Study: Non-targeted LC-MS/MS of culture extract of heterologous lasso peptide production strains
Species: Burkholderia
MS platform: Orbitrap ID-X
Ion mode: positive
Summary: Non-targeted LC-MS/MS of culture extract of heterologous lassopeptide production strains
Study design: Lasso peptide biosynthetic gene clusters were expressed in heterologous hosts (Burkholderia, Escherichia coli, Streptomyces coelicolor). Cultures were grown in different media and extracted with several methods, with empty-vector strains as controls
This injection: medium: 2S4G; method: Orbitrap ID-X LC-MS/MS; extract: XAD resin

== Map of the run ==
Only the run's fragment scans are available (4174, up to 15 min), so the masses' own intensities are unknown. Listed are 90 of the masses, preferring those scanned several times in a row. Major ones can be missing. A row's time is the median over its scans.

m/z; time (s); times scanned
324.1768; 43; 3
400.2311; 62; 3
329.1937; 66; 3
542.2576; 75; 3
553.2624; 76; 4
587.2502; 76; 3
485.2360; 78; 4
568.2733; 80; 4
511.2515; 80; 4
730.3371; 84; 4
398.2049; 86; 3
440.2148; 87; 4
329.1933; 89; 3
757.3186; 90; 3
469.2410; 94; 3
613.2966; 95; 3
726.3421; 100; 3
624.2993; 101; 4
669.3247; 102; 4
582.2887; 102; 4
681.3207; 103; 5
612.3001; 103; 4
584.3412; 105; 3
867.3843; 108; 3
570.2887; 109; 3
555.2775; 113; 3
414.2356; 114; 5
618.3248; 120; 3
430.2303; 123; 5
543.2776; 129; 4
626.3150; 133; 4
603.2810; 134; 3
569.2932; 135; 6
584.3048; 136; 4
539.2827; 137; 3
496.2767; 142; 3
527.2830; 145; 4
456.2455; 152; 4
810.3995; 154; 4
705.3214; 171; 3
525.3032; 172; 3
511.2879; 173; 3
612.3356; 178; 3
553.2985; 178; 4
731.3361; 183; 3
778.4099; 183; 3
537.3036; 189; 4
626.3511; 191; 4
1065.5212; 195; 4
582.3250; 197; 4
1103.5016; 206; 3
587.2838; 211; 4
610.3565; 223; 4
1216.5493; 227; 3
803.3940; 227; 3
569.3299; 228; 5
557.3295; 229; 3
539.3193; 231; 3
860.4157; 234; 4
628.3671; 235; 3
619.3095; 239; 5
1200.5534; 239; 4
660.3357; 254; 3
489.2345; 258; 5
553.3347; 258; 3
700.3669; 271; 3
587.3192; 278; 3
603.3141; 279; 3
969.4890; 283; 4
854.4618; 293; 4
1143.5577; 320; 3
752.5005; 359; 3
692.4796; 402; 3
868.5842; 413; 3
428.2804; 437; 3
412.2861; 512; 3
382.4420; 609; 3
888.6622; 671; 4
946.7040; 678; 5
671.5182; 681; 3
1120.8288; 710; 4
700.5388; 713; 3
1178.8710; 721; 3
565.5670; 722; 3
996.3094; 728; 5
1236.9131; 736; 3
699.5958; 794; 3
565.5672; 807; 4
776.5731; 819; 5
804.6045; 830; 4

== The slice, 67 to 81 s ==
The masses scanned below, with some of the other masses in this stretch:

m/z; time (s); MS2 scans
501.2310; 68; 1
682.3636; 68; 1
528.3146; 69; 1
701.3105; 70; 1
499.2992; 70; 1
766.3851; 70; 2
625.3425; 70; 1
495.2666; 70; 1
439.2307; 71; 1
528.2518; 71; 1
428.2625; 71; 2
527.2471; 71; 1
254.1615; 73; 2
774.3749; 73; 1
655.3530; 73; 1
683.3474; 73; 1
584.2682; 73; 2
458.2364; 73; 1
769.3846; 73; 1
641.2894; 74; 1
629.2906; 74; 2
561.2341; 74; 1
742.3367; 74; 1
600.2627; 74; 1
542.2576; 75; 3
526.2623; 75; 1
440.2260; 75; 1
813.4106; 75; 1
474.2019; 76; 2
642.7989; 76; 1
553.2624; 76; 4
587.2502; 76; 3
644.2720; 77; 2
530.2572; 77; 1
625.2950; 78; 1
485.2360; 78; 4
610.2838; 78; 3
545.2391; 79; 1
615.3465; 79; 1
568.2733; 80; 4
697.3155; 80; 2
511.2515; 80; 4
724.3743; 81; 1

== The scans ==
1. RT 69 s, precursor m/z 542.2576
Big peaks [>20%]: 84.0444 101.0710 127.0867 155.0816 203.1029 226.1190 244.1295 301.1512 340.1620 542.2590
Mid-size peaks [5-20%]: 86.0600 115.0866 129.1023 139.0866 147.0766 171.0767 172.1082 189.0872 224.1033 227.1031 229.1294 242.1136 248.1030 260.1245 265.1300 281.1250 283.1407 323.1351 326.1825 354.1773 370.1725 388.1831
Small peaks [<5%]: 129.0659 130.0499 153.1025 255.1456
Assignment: C22H36N7O9+; most likely C22H35N7O9 as [M+H]+. No structure assigned. Confidence 0.86. Class: Polypeptides. A better scan would help confirm this.
Chance of each structure for C22H35N7O9 [M+H]+:
- CC(NC(=O)C1CCCN1C(=O)CNC(=O)C(CO)NC(=O)C1CCCN1C(=O)CN)C(=O)NCC(=O)O (in silico) 0.12
- none of these 0.88
Assigned peaks:
- 542.2590 C22H36N7O9+ (precursor)
- 388.1831 C15H26N5O7+
- 370.1725 C15H24N5O6+
- 340.1620 C14H22N5O5+
- 301.1512 C12H21N4O5+
- 283.1407 C12H19N4O4+
- 281.1250 C12H17N4O4+
- 265.1300 C12H17N4O3+
- 255.1456 C11H19N4O3+
- 248.1030 C12H14N3O3+
- 244.1295 C10H18N3O4+
- 242.1136 C10H16N3O4+
- 229.1294 C9H17N4O3+
- 227.1031 C10H15N2O4+
- 226.1190 C10H16N3O3+
- 224.1033 C10H14N3O3+
- 203.1029 C8H15N2O4+
- 189.0872 C7H13N2O4+
- 172.1082 C7H14N3O2+
- 171.0767 C7H11N2O3+
- 153.1025 C8H13N2O+
- 147.0766 C5H11N2O3+
- 139.0866 C7H11N2O+
- 130.0499 C5H8NO3+
- 129.1023 C6H13N2O+
- 129.0659 C5H9N2O2+
- 115.0866 C5H11N2O+
- 101.0710 C4H9N2O+
- 86.0600 C4H8NO+
- 84.0444 C4H6NO+

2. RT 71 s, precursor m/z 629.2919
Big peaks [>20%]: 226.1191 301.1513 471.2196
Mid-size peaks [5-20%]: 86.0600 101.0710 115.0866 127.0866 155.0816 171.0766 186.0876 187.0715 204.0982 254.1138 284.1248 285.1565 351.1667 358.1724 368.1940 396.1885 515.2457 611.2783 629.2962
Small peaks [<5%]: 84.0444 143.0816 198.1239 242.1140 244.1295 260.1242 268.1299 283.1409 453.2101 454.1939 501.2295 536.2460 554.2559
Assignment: Low-mass fragments fit 171.0766 C7H11N2O3+, 115.0866 C5H11N2O+, 101.0710 C4H9N2O+, 86.0600 C4H8NO+.

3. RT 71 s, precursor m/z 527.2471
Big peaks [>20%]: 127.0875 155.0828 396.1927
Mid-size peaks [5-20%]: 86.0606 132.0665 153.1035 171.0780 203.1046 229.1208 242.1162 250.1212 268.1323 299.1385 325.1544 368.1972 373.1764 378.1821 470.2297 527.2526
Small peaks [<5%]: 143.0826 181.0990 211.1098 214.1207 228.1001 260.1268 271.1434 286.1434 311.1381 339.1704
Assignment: C22H35N6O9+; most likely C22H34N6O9 as [M+H]+. No structure assigned. Confidence 0.95.
Chance of each structure for C22H34N6O9 [M+H]+:
- NCC(=O)N1CCCC1C(=O)NC(CO)C(=O)NCC(=O)N1CCCC1C(=O)N1CC(O)CC1C(=O)O (in silico) 0.11
- none of these 0.89
Assigned peaks:
- 527.2526 C22H35N6O9+ (precursor)
- 373.1764 C20H25N2O5+
- 368.1972 C21H26N3O3+
- 325.1544 C19H21N2O3+
- 299.1385 C17H19N2O3+
- 271.1434 C16H19N2O2+
- 242.1162 C13H14N4O+•
- 203.1046 C9H11N6+
- 132.0665 C5H10NO3+
- 86.0606 C4H8NO+

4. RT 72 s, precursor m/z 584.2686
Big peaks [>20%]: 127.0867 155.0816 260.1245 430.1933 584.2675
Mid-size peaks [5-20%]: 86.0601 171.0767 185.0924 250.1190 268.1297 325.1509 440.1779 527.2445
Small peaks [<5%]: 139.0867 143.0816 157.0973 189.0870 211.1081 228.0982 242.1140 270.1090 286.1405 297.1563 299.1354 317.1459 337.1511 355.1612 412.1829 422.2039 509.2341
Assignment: C24H38N7O10+; most likely C24H37N7O10 as [M+H]+. No structure assigned. Confidence 0.99. Class: Polypeptides.
Assigned peaks:
- 584.2675 C24H38N7O10+ (precursor)
- 527.2445 C22H35N6O9+ loss of C2H3NO
- 440.1779 C18H26N5O8+
- 430.1933 C17H28N5O8+
- 317.1459 C12H21N4O6+
- 260.1245 C10H18N3O5+
- 250.1190 C12H16N3O3+
- 242.1140 C10H16N3O4+
- 185.0924 C8H13N2O3+
- 171.0767 C7H11N2O3+
- 143.0816 C6H11N2O2+
- 86.0601 C4H8NO+

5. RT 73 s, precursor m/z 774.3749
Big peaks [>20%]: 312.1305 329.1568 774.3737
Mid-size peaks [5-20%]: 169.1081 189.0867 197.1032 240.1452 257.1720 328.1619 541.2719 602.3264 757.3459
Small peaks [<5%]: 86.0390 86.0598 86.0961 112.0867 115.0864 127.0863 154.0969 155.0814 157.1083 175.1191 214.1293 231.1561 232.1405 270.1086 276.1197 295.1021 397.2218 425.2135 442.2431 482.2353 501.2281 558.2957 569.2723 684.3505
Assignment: Mass differences fit NH3 to 757.3459. Low-mass fragments fit 169.1081 C7H13N4O+, 157.1083 C6H13N4O+, 154.0969 C7H12N3O+, 115.0864 C5H11N2O+, 112.0867 C5H10N3+, 86.0961 C5H12N+, 86.0598 C4H8NO+.

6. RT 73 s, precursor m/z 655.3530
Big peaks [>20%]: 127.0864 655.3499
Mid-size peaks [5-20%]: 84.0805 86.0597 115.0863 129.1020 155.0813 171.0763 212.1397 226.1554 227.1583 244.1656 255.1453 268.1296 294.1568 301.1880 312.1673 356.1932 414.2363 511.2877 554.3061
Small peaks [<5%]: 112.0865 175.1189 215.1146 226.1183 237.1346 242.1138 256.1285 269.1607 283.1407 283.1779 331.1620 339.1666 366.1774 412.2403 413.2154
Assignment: Low-mass fragments fit 171.0763 C7H11N2O3+, 115.0863 C5H11N2O+, 112.0865 C5H10N3+, 86.0597 C4H8NO+, 84.0805 C5H10N+. Possible markers: 84.0805 (lysine or pipecolate immonium).

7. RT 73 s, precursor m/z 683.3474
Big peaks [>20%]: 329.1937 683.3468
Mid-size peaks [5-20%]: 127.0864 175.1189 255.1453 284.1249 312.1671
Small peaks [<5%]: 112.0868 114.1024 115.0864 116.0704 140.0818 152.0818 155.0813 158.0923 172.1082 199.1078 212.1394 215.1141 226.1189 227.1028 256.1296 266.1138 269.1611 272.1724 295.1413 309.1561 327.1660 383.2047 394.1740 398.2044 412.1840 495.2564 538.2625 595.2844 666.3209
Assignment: Mass differences fit NH3 to 666.3209. Low-mass fragments fit 158.0923 C6H12N3O2+, 152.0818 C7H10N3O+, 140.0818 C6H10N3O+, 116.0704 C5H10NO2+, 115.0864 C5H11N2O+, 114.1024 C5H12N3+, 112.0868 C5H10N3+.

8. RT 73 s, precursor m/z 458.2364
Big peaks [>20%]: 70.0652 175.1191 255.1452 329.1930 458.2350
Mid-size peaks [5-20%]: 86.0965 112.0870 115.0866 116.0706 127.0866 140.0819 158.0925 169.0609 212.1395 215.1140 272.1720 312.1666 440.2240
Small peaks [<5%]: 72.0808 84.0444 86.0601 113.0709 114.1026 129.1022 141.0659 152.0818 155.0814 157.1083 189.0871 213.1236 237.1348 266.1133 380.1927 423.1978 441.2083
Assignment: C18H32N7O7+; most likely C18H31N7O7 as [M+H]+. No structure assigned. Confidence 0.82.
Assigned peaks:
- 458.2350 C18H32N7O7+ (precursor)
- 440.2240 C18H30N7O6+ loss of H2O
- 329.1930 C13H25N6O4+
- 312.1666 C13H22N5O4+
- 272.1720 C11H22N5O3+
- 255.1452 C11H19N4O3+
- 215.1140 C8H15N4O3+
- 212.1395 C10H18N3O2+
- 175.1191 C6H15N4O2+
- 169.0609 C7H9N2O3+
- 158.0925 C6H12N3O2+
- 152.0818 C7H10N3O+
- 140.0819 C6H10N3O+
- 116.0706 C5H10NO2+
- 115.0866 C5H11N2O+
- 113.0709 C5H9N2O+
- 112.0870 C5H10N3+
- 86.0965 C5H12N+
- 70.0652 C4H8N+

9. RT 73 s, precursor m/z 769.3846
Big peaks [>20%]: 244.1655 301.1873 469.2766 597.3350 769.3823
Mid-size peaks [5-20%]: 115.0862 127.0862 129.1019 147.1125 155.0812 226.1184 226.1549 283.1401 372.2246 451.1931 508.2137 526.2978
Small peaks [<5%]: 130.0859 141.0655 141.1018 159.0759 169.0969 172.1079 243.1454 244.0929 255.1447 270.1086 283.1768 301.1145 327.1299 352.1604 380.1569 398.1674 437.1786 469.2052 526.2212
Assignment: Low-mass fragments fit 172.1079 C7H14N3O2+, 159.0759 C6H11N2O3+, 147.1125 C6H15N2O2+, 141.0655 C6H9N2O2+, 115.0862 C5H11N2O+.

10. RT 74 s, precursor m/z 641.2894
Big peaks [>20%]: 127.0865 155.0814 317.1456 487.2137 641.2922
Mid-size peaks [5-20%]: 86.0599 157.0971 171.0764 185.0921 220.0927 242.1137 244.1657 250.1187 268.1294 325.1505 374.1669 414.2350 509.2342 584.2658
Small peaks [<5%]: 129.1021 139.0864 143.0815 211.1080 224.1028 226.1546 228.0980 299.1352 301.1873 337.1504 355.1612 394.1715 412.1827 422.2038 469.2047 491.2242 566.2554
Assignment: Low-mass fragments fit 171.0764 C7H11N2O3+, 157.0971 C7H13N2O2+, 86.0599 C4H8NO+.

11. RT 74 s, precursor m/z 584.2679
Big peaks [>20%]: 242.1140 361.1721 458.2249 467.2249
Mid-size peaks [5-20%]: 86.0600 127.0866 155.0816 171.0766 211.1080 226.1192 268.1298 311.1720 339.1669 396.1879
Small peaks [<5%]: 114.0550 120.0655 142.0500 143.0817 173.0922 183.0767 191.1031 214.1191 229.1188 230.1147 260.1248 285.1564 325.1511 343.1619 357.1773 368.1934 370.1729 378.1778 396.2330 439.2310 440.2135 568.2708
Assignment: C24H38N7O10+; most likely C24H37N7O10 as [M+H]+. No structure assigned. A better scan would help confirm this. Confidence 0.91.
Assigned peaks:
- 467.2249 C20H31N6O7+
- 458.2249 C19H32N5O8+
- 440.2135 C19H30N5O7+
- 439.2310 C19H31N6O6+
- 361.1721 C14H25N4O7+
- 343.1619 C14H23N4O6+
- 339.1669 C15H23N4O5+
- 325.1511 C14H21N4O5+
- 311.1720 C14H23N4O4+
- 285.1564 C12H21N4O4+
- 226.1192 C10H16N3O3+
- 211.1080 C10H15N2O3+
- 183.0767 C8H11N2O3+
- 171.0766 C7H11N2O3+
- 143.0817 C6H11N2O2+
- 86.0600 C4H8NO+

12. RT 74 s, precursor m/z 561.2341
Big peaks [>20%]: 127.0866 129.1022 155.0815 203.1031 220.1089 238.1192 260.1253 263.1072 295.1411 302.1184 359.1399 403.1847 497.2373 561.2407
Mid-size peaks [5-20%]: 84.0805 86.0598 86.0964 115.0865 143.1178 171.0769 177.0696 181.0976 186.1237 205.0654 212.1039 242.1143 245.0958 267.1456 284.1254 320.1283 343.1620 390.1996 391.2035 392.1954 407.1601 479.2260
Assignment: Low-mass fragments fit 171.0769 C7H11N2O3+, 143.1178 C7H15N2O+, 129.1022 C6H13N2O+, 115.0865 C5H11N2O+, 86.0964 C5H12N+, 86.0598 C4H8NO+, 84.0805 C5H10N+.

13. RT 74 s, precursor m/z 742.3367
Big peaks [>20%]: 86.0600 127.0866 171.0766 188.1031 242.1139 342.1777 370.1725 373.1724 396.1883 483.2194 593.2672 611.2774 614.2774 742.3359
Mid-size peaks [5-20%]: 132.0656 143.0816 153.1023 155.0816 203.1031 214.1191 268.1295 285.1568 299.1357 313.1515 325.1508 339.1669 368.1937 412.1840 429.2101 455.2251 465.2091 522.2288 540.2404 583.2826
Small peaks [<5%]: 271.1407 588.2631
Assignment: Low-mass fragments fit 171.0766 C7H11N2O3+, 153.1023 C8H13N2O+, 143.0816 C6H11N2O2+, 132.0656 C5H10NO3+, 86.0600 C4H8NO+. Ranked ion formulas (unconfirmed): C29H52N5O17+ 0.17.

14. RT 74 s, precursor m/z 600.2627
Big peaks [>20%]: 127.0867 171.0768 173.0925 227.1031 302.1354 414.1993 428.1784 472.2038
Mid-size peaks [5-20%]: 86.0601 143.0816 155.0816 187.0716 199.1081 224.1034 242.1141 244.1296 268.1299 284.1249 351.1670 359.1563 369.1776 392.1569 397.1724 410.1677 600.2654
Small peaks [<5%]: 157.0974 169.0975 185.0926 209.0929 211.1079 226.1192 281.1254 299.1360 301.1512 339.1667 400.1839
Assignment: Low-mass fragments fit 173.0925 C7H13N2O3+, 171.0768 C7H11N2O3+, 143.0816 C6H11N2O2+, 86.0601 C4H8NO+. Ranked ion formulas (unconfirmed): C23H42N3O15+ 0.29.

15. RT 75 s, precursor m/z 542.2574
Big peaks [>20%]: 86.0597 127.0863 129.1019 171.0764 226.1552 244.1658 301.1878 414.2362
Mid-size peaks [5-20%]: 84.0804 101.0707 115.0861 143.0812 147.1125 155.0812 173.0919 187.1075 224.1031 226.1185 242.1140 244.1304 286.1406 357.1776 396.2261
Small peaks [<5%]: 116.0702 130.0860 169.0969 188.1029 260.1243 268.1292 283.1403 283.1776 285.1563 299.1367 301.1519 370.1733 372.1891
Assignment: C22H36N7O9+; most likely C22H35N7O9 as [M+H]+. No structure assigned. Confidence 0.88. Class: Polypeptides. A better scan would help confirm this.
Chance of each structure for C22H35N7O9 [M+H]+:
- CC(NC(=O)C1CCCN1C(=O)CNC(=O)C(CO)NC(=O)C1CCCN1C(=O)CN)C(=O)NCC(=O)O (in silico) 0.12
- none of these 0.88
Assigned peaks:
- 372.1891 C15H26N5O6+
- 370.1733 C15H24N5O6+
- 357.1776 C15H25N4O6+
- 301.1878 C13H25N4O4+
- 283.1776 C13H23N4O3+
- 268.1292 C12H18N3O4+
- 260.1243 C10H18N3O5+
- 244.1658 C11H22N3O3+
- 244.1304 C11H14N7+
- 226.1552 C11H20N3O2+
- 226.1185 C10H16N3O3+
- 224.1031 C10H14N3O3+
- 188.1029 C7H14N3O3+
- 187.1075 C8H15N2O3+
- 173.0919 C7H13N2O3+
- 171.0764 C7H11N2O3+
- 147.1125 C6H15N2O2+
- 143.0812 C6H11N2O2+
- 130.0860 C6H12NO2+
- 129.1019 C6H13N2O+
- 115.0861 C5H11N2O+
- 101.0707 C4H9N2O+
- 86.0597 C4H8NO+
- 84.0804 C5H10N+

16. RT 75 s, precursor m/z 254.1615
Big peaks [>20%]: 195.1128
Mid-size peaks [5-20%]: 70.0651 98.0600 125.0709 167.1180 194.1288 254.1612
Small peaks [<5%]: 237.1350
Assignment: Ion formula C11H20N5O2+; adduct and structure open. Confidence 1.00. Class: Carboxylic acids and derivatives.
Assigned peaks:
- 254.1612 C11H20N5O2+ (precursor)
- 195.1128 C10H15N2O2+ loss of CH5N3
- 194.1288 C10H16N3O+ loss of CH4N2O
- 167.1180 C9H15N2O+ loss of C2H5N3O
- 125.0709 C6H9N2O+
- 98.0600 C5H8NO+
- 70.0651 C4H8N+

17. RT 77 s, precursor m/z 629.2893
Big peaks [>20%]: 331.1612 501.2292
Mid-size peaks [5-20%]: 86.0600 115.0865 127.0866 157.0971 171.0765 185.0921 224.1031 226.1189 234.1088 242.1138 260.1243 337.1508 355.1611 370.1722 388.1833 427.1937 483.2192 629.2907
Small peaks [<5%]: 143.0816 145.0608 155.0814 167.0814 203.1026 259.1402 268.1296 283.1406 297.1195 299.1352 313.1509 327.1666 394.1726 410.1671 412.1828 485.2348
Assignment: Low-mass fragments fit 171.0765 C7H11N2O3+, 157.0971 C7H13N2O2+, 115.0865 C5H11N2O+, 86.0600 C4H8NO+. Ranked ion formulas (unconfirmed): C24H45N4O15+ 0.20.

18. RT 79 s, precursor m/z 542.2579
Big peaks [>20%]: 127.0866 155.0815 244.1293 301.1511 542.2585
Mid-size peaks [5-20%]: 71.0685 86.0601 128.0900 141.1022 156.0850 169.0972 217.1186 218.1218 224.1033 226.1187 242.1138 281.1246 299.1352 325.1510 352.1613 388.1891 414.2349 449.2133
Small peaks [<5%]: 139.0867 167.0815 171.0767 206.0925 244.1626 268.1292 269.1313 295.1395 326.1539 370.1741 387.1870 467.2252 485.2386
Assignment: C22H36N7O9+; most likely C22H35N7O9 as [M+H]+. No structure assigned. Confidence 0.99.
Chance of each structure for C22H35N7O9 [M+H]+:
- CC(NC(=O)C1CCCN1C(=O)CNC(=O)C(CO)NC(=O)C1CCCN1C(=O)CN)C(=O)NCC(=O)O (in silico) 0.15
- none of these 0.85
Assigned peaks:
- 542.2585 C22H36N7O9+ (precursor)
- 449.2133 C20H29N6O6+ loss of C2H7NO3
- 414.2349 C18H32N5O6+
- 387.1870 C16H27N4O7+
- 325.1510 C14H21N4O5+
- 301.1511 C12H21N4O5+
- 299.1352 C12H19N4O5+
- 281.1246 C12H17N4O4+
- 268.1292 C12H18N3O4+
- 244.1293 C10H18N3O4+
- 242.1138 C10H16N3O4+
- 226.1187 C10H16N3O3+
- 224.1033 C10H14N3O3+
- 217.1186 C9H17N2O4+
- 206.0925 C10H12N3O2+
- 171.0767 C7H11N2O3+
- 169.0972 C8H13N2O2+
- 167.0815 C8H11N2O2+
- 141.1022 C7H13N2O+
- 86.0601 C4H8NO+

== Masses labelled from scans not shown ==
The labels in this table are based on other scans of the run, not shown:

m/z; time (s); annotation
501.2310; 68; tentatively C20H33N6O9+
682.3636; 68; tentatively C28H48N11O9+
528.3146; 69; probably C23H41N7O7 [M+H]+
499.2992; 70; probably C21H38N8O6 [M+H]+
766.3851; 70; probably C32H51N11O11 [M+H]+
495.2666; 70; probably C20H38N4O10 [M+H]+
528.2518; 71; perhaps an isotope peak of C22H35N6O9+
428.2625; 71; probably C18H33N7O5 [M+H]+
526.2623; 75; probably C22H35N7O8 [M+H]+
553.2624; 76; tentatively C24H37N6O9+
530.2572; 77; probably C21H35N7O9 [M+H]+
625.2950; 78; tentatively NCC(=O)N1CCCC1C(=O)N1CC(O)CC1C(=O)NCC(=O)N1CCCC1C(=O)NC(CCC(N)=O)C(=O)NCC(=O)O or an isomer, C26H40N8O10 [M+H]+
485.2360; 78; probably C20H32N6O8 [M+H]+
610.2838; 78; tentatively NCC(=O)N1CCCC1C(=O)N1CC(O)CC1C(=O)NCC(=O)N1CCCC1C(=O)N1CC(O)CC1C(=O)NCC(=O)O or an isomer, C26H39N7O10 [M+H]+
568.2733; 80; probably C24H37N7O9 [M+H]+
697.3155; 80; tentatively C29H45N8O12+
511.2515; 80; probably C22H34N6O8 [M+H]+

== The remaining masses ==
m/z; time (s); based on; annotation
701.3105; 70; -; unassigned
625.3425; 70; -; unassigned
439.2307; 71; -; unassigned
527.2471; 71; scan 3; probably C22H34N6O9 [M+H]+
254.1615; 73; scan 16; C11H20N5O2+
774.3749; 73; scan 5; unassigned
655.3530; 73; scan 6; unassigned
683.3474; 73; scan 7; unassigned
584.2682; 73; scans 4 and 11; probably C24H37N7O10 [M+H]+
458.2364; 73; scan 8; probably C18H31N7O7 [M+H]+
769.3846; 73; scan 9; unassigned
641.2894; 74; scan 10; unassigned
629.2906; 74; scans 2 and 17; unassigned
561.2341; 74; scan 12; unassigned
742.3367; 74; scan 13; unassigned
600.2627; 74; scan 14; unassigned
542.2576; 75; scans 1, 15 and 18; probably C22H35N7O9 [M+H]+
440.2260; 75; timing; probably [M+H-H2O]+ of the molecule that gives 458.2364 (C18H31N7O7)
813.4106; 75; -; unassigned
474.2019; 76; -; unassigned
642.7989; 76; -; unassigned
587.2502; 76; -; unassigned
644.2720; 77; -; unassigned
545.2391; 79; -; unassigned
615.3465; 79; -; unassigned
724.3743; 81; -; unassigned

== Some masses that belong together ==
- At 73 s, 2 masses probably come from one molecule, C18H31N7O7: 458.2364 [M+H]+ and 440.2260 [M+H-H2O]+.